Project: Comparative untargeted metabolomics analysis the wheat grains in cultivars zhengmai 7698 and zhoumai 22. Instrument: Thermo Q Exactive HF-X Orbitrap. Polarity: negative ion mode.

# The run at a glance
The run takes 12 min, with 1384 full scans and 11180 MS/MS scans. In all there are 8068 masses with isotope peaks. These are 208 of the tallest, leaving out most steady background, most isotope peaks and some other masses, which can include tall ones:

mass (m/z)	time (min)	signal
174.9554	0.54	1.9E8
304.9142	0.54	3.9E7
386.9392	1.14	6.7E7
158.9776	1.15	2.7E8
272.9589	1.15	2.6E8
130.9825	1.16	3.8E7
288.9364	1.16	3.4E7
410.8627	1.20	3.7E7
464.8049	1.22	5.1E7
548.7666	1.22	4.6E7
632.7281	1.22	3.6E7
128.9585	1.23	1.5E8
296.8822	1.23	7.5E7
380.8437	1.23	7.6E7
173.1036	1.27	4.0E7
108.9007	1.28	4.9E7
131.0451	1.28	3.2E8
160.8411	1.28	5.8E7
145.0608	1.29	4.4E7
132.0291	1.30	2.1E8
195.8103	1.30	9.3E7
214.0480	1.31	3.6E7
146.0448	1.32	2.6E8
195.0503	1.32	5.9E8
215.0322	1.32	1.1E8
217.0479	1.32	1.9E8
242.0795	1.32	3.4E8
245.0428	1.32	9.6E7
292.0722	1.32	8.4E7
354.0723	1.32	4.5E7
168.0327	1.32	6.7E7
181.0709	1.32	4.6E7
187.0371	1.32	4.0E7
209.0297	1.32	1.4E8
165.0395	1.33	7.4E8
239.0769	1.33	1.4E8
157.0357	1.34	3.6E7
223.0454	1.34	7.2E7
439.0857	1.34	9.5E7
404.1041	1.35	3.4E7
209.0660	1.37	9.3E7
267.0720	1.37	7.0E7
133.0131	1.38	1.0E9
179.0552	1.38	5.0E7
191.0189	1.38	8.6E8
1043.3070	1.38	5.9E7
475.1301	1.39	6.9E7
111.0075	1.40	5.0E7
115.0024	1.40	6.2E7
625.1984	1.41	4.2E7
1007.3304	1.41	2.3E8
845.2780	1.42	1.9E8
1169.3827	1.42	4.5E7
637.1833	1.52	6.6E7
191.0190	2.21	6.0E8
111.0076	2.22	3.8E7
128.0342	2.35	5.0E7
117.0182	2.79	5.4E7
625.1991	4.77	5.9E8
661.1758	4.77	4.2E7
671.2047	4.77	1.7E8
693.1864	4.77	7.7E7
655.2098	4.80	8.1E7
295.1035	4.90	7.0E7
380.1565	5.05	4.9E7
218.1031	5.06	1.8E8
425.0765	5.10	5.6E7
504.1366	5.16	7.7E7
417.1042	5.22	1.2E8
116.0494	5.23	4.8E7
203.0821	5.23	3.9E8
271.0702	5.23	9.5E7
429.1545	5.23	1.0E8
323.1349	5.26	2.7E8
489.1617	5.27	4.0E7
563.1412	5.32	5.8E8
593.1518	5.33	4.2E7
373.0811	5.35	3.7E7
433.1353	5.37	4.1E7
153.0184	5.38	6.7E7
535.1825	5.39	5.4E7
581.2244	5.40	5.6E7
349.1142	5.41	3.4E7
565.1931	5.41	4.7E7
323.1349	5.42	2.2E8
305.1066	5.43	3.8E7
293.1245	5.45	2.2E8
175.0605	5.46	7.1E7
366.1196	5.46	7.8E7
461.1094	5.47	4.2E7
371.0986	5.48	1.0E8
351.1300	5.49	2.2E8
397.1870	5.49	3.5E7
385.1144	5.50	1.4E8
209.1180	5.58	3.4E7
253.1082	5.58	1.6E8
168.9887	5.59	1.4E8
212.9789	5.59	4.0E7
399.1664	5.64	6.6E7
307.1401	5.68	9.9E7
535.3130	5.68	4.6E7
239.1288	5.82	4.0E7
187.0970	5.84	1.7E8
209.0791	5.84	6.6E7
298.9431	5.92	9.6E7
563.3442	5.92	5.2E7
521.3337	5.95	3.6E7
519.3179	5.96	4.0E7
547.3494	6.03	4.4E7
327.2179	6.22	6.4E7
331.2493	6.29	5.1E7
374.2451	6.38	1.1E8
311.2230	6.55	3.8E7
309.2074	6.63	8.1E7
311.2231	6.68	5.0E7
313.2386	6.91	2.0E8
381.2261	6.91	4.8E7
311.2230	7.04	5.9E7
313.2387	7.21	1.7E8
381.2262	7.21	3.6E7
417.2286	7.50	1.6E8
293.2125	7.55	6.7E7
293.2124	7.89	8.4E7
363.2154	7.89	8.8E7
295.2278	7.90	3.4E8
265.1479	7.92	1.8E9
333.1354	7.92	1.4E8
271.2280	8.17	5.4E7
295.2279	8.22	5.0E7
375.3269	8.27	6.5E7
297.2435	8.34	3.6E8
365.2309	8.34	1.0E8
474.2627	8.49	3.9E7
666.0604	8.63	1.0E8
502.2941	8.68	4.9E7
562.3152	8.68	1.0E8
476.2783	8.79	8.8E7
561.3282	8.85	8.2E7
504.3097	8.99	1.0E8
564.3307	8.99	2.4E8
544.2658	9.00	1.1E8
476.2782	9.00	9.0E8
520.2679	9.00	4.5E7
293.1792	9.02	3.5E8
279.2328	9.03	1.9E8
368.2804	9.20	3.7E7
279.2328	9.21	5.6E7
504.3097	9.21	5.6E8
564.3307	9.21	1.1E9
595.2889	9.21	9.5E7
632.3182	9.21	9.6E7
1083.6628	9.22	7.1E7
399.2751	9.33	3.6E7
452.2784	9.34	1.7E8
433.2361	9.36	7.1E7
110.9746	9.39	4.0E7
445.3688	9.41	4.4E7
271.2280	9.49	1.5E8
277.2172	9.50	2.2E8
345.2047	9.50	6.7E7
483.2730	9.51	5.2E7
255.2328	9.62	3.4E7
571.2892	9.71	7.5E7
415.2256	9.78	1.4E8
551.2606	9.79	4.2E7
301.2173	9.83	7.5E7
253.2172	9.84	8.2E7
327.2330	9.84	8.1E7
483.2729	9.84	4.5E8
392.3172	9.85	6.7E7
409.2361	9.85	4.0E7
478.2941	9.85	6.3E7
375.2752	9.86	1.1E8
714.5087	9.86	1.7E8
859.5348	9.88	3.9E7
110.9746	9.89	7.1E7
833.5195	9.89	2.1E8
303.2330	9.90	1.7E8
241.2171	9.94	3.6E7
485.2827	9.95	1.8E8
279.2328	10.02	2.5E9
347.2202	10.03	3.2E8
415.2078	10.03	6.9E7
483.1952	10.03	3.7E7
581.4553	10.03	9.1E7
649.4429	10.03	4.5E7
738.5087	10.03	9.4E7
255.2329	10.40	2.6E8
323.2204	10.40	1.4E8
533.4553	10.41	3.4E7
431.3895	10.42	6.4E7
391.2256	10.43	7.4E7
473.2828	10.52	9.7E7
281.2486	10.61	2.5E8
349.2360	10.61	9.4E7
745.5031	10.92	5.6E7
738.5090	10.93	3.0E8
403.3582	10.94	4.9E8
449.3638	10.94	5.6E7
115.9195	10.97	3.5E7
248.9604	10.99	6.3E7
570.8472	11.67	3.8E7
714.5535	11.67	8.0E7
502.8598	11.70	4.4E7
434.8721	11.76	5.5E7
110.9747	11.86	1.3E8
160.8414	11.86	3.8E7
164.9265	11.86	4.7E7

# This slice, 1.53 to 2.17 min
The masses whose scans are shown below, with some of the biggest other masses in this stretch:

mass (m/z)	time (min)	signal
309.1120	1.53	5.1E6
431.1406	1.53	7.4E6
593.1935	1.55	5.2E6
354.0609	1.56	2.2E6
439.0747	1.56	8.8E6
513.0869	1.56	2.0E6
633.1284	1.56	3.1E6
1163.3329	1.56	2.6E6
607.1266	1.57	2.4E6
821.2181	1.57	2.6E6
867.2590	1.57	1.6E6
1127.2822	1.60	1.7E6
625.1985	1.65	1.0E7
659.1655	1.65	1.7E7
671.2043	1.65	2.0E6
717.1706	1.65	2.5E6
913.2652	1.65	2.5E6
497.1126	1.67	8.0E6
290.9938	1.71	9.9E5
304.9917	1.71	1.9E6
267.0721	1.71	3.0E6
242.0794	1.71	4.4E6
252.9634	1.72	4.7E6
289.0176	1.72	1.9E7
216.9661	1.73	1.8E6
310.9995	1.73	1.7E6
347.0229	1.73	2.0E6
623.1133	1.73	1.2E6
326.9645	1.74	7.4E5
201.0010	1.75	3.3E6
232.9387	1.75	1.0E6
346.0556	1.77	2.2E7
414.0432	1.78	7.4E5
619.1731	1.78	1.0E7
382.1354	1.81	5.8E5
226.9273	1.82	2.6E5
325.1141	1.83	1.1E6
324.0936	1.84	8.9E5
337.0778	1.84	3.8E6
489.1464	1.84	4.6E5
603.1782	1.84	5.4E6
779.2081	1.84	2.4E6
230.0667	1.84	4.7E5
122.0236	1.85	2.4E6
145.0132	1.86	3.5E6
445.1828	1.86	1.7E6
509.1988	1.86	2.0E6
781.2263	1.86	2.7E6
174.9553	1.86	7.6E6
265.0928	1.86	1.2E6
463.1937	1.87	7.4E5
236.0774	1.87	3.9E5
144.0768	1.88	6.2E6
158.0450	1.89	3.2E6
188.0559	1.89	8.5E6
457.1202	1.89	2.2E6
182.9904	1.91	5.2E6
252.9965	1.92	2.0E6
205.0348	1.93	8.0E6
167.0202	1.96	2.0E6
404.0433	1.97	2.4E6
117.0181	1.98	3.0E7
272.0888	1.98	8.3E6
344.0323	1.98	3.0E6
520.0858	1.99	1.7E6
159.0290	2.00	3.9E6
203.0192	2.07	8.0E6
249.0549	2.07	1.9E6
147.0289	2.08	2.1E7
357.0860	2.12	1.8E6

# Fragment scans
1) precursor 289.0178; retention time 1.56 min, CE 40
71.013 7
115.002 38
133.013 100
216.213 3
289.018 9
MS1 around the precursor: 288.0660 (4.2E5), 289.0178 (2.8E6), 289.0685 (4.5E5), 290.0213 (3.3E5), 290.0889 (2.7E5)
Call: Ion formula probably C10H9O10-. (p = 0.56).
Fragment ions: m/z 71.013 C3H3O2- | m/z 115.002 C4H3O4- | m/z 133.013 C4H5O5- | m/z 289.018 precursor
Possible structures for C10H10O10 [M-H]- (probability): O=CCC1(O)CC(=O)OC(C(=O)O)CC(=O)OOC1=O 10% | 1,4,7,10,13-pentaoxacyclopentadecane-2,5,8,11,14-pentone, O=C1COC(=O)COC(=O)COC(=O)COC(=O)CO1 4% | not listed 86%

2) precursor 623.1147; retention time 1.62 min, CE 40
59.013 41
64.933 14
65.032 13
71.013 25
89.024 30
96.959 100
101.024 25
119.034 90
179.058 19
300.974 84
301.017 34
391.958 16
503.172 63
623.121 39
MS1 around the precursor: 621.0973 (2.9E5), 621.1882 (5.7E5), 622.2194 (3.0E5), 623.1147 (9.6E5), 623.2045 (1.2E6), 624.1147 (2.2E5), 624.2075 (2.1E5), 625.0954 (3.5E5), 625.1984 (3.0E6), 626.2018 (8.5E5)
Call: Unknown. The spectrum may be mixed.

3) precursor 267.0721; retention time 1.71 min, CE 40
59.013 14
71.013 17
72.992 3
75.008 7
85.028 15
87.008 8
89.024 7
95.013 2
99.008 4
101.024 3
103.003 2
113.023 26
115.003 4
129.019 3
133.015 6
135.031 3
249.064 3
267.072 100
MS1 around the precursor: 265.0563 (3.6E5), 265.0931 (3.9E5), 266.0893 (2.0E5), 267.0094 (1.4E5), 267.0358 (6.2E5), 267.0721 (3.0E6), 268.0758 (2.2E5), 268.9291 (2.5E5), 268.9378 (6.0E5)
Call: Neutral losses: C6H12O6 to 87.008.

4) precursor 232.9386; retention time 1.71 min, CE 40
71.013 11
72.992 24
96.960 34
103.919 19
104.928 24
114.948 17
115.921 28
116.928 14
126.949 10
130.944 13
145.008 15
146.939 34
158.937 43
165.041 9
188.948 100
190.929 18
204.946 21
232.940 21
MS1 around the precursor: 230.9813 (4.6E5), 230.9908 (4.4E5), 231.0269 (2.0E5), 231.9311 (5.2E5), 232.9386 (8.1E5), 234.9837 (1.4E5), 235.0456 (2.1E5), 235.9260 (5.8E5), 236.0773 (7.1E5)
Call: Likely inorganic or metal-containing ion. (p = 0.80)

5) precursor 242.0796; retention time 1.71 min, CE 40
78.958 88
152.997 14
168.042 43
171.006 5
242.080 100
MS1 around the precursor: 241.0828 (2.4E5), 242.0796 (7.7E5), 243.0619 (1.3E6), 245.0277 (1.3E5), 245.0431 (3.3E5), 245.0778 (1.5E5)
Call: Composition C7H17NO6P-; not identified further. (p = 1.00).
Fragment ions: m/z 78.958 O3P- | m/z 168.042 C4H11NO4P- (loss of C3H6O2) | m/z 171.006 C3H8O6P- (loss of C4H9N) | m/z 242.080 precursor

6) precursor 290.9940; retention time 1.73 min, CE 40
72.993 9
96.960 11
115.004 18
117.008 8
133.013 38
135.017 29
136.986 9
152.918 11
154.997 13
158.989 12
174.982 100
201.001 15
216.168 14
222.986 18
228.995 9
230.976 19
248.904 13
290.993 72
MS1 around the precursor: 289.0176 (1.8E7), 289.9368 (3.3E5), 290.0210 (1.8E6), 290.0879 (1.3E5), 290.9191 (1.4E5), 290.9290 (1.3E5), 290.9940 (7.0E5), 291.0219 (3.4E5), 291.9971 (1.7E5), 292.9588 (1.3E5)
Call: No annotation.

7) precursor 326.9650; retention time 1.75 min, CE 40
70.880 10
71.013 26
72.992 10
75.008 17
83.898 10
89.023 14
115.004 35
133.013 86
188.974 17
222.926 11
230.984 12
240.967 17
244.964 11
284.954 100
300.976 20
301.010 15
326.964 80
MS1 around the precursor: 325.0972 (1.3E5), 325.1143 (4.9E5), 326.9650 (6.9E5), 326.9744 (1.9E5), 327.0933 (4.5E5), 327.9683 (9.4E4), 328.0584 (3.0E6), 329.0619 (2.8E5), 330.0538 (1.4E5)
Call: No confident match or formula.

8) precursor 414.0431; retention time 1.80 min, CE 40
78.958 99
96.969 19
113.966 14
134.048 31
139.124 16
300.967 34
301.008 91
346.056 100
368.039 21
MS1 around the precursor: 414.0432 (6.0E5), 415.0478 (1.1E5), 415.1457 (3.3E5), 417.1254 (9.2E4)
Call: Ion formula probably C11H14N5NaO9P-. This ion alone may not settle the call. (p = 0.86).
Fragment ions: m/z 78.958 O3P- | m/z 96.969 H2O4P-

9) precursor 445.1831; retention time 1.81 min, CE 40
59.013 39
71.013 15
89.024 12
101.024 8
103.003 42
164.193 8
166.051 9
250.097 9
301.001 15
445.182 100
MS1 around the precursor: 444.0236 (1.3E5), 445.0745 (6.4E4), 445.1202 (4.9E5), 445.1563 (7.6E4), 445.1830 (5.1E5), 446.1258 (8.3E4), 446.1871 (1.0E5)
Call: Not annotated. The spectrum may be mixed.

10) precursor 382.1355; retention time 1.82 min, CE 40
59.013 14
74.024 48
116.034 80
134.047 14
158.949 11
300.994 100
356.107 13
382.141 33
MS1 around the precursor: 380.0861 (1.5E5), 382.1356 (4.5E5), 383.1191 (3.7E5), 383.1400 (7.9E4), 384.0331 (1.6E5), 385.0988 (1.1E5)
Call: Ion formula probably C14H24NO11-. This scan alone may not settle the call. (p = 0.77).
Fragment ions: m/z 59.013 C2H3O2- | m/z 74.024 C2H4NO2- | m/z 116.034 C4H6NO3-

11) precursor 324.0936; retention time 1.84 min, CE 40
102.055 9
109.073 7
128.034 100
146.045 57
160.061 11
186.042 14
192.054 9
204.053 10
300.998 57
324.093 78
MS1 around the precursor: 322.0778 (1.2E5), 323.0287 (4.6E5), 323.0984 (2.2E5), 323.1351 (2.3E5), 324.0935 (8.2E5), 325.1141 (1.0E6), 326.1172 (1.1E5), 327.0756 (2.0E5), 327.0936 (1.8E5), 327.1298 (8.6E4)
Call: Ion formula probably C11H18NO10-. (p = 0.59).
Fragment ions: m/z 102.055 C4H8NO2- | m/z 128.034 C5H6NO3- | m/z 146.045 C5H8NO4- | m/z 160.061 C6H10NO4- | m/z 324.093 precursor
Possible structures for C11H19NO10 [M-H]- (probability): O=C(O)CCC(NC(=O)C(O)C(O)C(O)C(O)CO)C(=O)O 37% | O=C(O)CCC(NCC(O)C(O)C(O)C(O)C(=O)O)C(=O)O 5% | NC(CCC(=O)OC(=O)C(O)C(O)C(O)C(O)CO)C(=O)O 5% | not listed 53%

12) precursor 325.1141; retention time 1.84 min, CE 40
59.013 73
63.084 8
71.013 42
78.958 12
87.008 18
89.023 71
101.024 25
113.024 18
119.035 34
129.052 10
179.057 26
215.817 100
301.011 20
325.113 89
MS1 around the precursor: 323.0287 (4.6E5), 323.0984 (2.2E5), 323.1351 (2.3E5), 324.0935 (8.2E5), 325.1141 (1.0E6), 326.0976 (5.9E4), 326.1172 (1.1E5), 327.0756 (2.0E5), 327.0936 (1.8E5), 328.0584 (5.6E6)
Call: Ion C12H21O10-, likely [M-H]- of C12H22O10; structure open. (p = 0.95).
Fragment ions: m/z 59.013 C2H3O2- | m/z 71.013 C3H3O2- | m/z 87.008 C3H3O3- | m/z 89.023 C3H5O3- | m/z 101.024 C4H5O3- | m/z 113.024 C5H5O3- | m/z 325.113 precursor
Possible structures for C12H22O10 [M-H]- (probability): Neohesperidose, CC1OC(OC2C(O)OC(CO)C(O)C2O)C(O)C(O)C1O 39% | Robinose, CC1OC(OCC2OC(O)C(O)C(O)C2O)C(O)C(O)C1O 15% | alpha-fucosyl-(1->2)-galactose, CC1OC(OC(C=O)C(O)C(O)C(O)CO)C(O)C(O)C1O 5% | OCC1OC(OC2OC(CO)C(O)C(O)C2O)C(O)CC1O 5% | not listed 36%

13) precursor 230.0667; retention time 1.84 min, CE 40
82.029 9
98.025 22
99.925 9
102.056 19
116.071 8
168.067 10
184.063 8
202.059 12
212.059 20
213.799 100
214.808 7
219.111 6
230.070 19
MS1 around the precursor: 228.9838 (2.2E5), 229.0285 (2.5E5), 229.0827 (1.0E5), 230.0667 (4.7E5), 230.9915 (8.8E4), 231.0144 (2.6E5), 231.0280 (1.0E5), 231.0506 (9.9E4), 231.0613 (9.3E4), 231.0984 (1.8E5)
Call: Ion formula probably C9H12NO6-. This scan alone may not settle the call. Some main peaks are unassigned, so the spectrum may be mixed.

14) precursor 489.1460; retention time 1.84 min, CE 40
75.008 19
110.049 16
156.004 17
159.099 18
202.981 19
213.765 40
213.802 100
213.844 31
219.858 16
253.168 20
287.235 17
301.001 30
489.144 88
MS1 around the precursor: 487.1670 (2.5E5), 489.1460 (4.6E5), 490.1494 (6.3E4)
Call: Ion formula probably C17H29O16-. This ion alone may not settle the call. Some main peaks are unassigned, so the spectrum may be mixed.

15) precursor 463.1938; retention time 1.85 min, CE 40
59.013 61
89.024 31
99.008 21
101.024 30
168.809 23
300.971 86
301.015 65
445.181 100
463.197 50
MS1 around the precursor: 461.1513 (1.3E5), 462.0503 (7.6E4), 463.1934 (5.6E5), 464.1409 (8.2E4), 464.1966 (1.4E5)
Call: Neutral losses: H2O to 445.181.

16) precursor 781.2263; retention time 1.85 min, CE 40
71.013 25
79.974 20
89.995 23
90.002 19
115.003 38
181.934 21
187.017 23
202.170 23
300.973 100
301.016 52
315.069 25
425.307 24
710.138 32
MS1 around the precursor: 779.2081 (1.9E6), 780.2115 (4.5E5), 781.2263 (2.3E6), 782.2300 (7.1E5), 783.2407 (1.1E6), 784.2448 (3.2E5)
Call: Not annotated.

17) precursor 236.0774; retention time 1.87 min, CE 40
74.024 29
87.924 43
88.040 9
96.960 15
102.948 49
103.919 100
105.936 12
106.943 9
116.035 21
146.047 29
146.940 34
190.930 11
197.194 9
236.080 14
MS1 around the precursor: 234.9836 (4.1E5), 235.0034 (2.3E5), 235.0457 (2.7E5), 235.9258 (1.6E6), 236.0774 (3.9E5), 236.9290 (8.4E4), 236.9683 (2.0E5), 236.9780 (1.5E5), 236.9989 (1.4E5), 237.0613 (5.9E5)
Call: Ion formula probably C8H14NO7-. The call may need more than this one scan. Some main peaks are unassigned, so the spectrum may be mixed. The spectrum may be mixed.

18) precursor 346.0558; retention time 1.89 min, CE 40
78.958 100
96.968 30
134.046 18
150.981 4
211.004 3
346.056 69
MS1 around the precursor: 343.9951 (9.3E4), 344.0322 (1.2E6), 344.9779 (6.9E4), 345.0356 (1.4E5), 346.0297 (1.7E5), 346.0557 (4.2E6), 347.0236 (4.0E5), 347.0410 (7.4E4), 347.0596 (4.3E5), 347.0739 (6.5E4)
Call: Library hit: adenosine 5'-monophosphate; C10H14N5O7P; [M-H]-; Nc1ncnc2c1ncn2C1OC(COP(=O)(O)O)C(O)C1O. Could also be 3'-AMP (Nc1ncnc2c1ncn2C1OC(CO)C(OP(=O)(O)O)C1O).
Fragment ions: m/z 78.958 O3P- | m/z 96.968 H2O4P- | m/z 134.046 C5H4N5- | m/z 346.056 precursor

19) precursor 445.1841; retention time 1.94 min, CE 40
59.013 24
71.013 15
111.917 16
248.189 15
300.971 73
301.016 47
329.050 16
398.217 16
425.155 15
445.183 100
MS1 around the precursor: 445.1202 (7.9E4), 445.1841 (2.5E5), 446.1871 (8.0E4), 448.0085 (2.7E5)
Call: No annotation.

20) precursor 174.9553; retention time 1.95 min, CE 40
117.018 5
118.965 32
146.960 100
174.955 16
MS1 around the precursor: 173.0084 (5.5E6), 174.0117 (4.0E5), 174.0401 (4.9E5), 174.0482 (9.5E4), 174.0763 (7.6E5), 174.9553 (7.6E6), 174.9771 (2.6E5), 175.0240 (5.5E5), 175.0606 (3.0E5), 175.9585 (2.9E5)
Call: Reads as calcium adduct ion (CaC3H3O6-). (p = 0.89)

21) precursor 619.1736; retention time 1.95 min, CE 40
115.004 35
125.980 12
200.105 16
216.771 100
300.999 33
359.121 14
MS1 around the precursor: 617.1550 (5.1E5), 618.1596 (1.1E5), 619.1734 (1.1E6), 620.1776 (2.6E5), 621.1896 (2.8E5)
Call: Ion formula probably C22H35O20-. This scan alone may not settle the call.

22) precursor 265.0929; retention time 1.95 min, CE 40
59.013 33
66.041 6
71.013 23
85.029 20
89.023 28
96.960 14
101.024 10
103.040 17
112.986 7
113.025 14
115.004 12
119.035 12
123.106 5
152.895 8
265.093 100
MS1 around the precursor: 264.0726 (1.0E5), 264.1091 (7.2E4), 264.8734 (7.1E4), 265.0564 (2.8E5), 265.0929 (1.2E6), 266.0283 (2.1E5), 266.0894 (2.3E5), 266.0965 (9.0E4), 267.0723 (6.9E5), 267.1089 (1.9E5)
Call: Composition C10H17O8-; not identified further. This scan alone may not settle the call. (p = 0.97).
Fragment ions: m/z 59.013 C2H3O2- | m/z 71.013 C3H3O2- | m/z 85.029 C4H5O2- | m/z 89.023 C3H5O3- | m/z 101.024 C4H5O3- | m/z 103.040 C4H7O3- | m/z 113.025 C5H5O3- | m/z 115.004 C4H3O4- | m/z 119.035 C4H7O4- | m/z 265.093 precursor

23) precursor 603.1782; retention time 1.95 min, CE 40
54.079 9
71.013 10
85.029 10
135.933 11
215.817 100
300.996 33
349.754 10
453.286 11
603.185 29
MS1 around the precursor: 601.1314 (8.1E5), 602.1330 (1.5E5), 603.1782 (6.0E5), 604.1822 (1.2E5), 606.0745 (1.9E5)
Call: Ion formula probably C22H35O19-. This scan alone may not settle the call. Some main peaks are unassigned, so the spectrum may be mixed.

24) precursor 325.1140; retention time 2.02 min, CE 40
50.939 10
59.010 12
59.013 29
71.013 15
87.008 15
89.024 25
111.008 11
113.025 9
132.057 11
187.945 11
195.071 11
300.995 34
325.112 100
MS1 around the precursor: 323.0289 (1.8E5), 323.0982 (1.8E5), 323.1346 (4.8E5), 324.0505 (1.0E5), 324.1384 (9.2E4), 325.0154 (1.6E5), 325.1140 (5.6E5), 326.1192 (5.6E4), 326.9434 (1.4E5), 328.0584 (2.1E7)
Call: Ion formula probably C12H21O10-. (p = 0.89).
Fragment ions: m/z 59.013 C2H3O2- | m/z 71.013 C3H3O2- | m/z 87.008 C3H3O3- | m/z 89.024 C3H5O3- | m/z 111.008 C5H3O3- | m/z 113.025 C5H5O3- | m/z 132.057 C9H8O-• | m/z 325.112 precursor
Possible structures for C12H22O10 [M-H]- (probability): [3)-Araf-(1->3)-6d-gulo-Hepp-(1->]n, OCCC1OC(O)C(O)C(OC2OC(CO)C(O)C2O)C1O 12% | OCC1OC(OC2OC(CO)C(O)C(O)C2O)C(O)CC1O 11% | OCC1OC(OC2(CO)OC(CO)C(O)C2O)C(O)CC1O 10% | OCC1OC(C2OC(CO)C(O)C(O)C2O)C(O)C(O)C1O 9% | OCC1OC(O)C(OC2OC(CO)C(O)C(O)C2O)CC1O 5% | not listed 53%

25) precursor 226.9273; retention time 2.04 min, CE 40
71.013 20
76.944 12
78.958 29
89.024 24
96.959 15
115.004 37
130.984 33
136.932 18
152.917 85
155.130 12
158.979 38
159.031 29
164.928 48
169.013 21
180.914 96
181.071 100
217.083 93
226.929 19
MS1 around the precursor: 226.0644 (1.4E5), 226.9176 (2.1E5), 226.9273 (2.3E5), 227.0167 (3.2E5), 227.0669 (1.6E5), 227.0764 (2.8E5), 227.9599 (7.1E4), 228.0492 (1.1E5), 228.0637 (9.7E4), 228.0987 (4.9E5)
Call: Likely inorganic or metal-containing ion. (p = 0.80) The spectrum may be mixed.

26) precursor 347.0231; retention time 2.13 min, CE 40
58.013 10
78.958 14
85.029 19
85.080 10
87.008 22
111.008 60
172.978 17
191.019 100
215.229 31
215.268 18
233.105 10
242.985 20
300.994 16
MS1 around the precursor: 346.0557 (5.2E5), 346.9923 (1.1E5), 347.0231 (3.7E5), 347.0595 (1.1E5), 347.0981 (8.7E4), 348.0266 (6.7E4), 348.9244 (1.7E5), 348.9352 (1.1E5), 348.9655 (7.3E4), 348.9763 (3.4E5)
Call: Unknown.

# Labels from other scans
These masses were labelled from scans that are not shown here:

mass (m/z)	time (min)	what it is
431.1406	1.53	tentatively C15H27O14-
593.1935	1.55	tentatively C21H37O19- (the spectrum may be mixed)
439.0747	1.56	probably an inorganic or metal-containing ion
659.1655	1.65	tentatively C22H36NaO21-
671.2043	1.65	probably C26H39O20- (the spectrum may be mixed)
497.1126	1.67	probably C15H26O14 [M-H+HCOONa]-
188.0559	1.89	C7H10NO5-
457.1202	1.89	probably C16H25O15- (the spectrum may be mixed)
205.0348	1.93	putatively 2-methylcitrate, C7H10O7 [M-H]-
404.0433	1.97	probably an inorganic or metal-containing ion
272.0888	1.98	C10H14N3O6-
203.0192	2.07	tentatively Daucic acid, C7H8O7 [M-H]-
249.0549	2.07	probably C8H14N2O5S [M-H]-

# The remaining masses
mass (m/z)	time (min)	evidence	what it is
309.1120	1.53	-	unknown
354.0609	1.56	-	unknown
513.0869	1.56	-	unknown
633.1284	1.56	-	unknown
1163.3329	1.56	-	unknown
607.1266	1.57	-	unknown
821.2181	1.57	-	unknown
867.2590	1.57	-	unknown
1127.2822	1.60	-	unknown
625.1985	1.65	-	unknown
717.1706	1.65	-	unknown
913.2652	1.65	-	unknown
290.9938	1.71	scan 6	unknown
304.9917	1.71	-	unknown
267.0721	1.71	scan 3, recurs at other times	unknown (perhaps background, or a peak's tail)
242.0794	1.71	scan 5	C7H17NO6P-
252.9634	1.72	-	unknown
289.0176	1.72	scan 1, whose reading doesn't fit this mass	unknown
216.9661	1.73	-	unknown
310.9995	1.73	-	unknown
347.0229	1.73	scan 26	unknown
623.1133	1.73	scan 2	unknown
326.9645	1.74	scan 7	unknown
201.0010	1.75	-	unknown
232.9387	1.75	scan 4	probably an inorganic or metal-containing ion
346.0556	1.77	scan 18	putatively adenosine 5'-monophosphate or an isomer, C10H14N5O7P [M-H]-
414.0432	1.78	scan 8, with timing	probably [M-H+HCOONa]- of the molecule that gives 346.0556 (putatively adenosine 5'-monophosphate or an isomer)
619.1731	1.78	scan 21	tentatively C22H35O20-
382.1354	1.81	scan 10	tentatively C14H24NO11-
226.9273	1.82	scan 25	probably an inorganic or metal-containing ion
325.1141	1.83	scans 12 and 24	probably C12H22O10 [M-H]-
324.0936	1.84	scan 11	tentatively C11H18NO10-
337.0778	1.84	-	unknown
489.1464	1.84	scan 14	tentatively C17H29O16- (the spectrum may be mixed)
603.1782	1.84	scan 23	tentatively C22H35O19- (the spectrum may be mixed)
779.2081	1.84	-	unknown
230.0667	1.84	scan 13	tentatively C9H12NO6- (the spectrum may be mixed)
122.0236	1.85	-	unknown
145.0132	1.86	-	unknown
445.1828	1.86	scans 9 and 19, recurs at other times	unknown (perhaps background, or a peak's tail)
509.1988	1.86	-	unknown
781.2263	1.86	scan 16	unknown
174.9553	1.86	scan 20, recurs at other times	probably a calcium adduct ion (perhaps background, or a peak's tail)
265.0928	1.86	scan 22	probably C10H17O8-
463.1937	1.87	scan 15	unknown
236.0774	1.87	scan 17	tentatively C8H14NO7- (the spectrum may be mixed)
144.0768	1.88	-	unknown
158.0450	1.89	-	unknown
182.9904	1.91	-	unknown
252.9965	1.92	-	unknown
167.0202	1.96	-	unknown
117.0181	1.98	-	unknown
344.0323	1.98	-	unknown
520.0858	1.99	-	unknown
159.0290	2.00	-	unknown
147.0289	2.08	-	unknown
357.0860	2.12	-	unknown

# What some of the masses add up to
- At 1.77 min, 2 masses probably come from one molecule, putatively adenosine 5'-monophosphate or an isomer (C10H14N5O7P): 346.0556 [M-H]- and 414.0432 [M-H+HCOONa]-.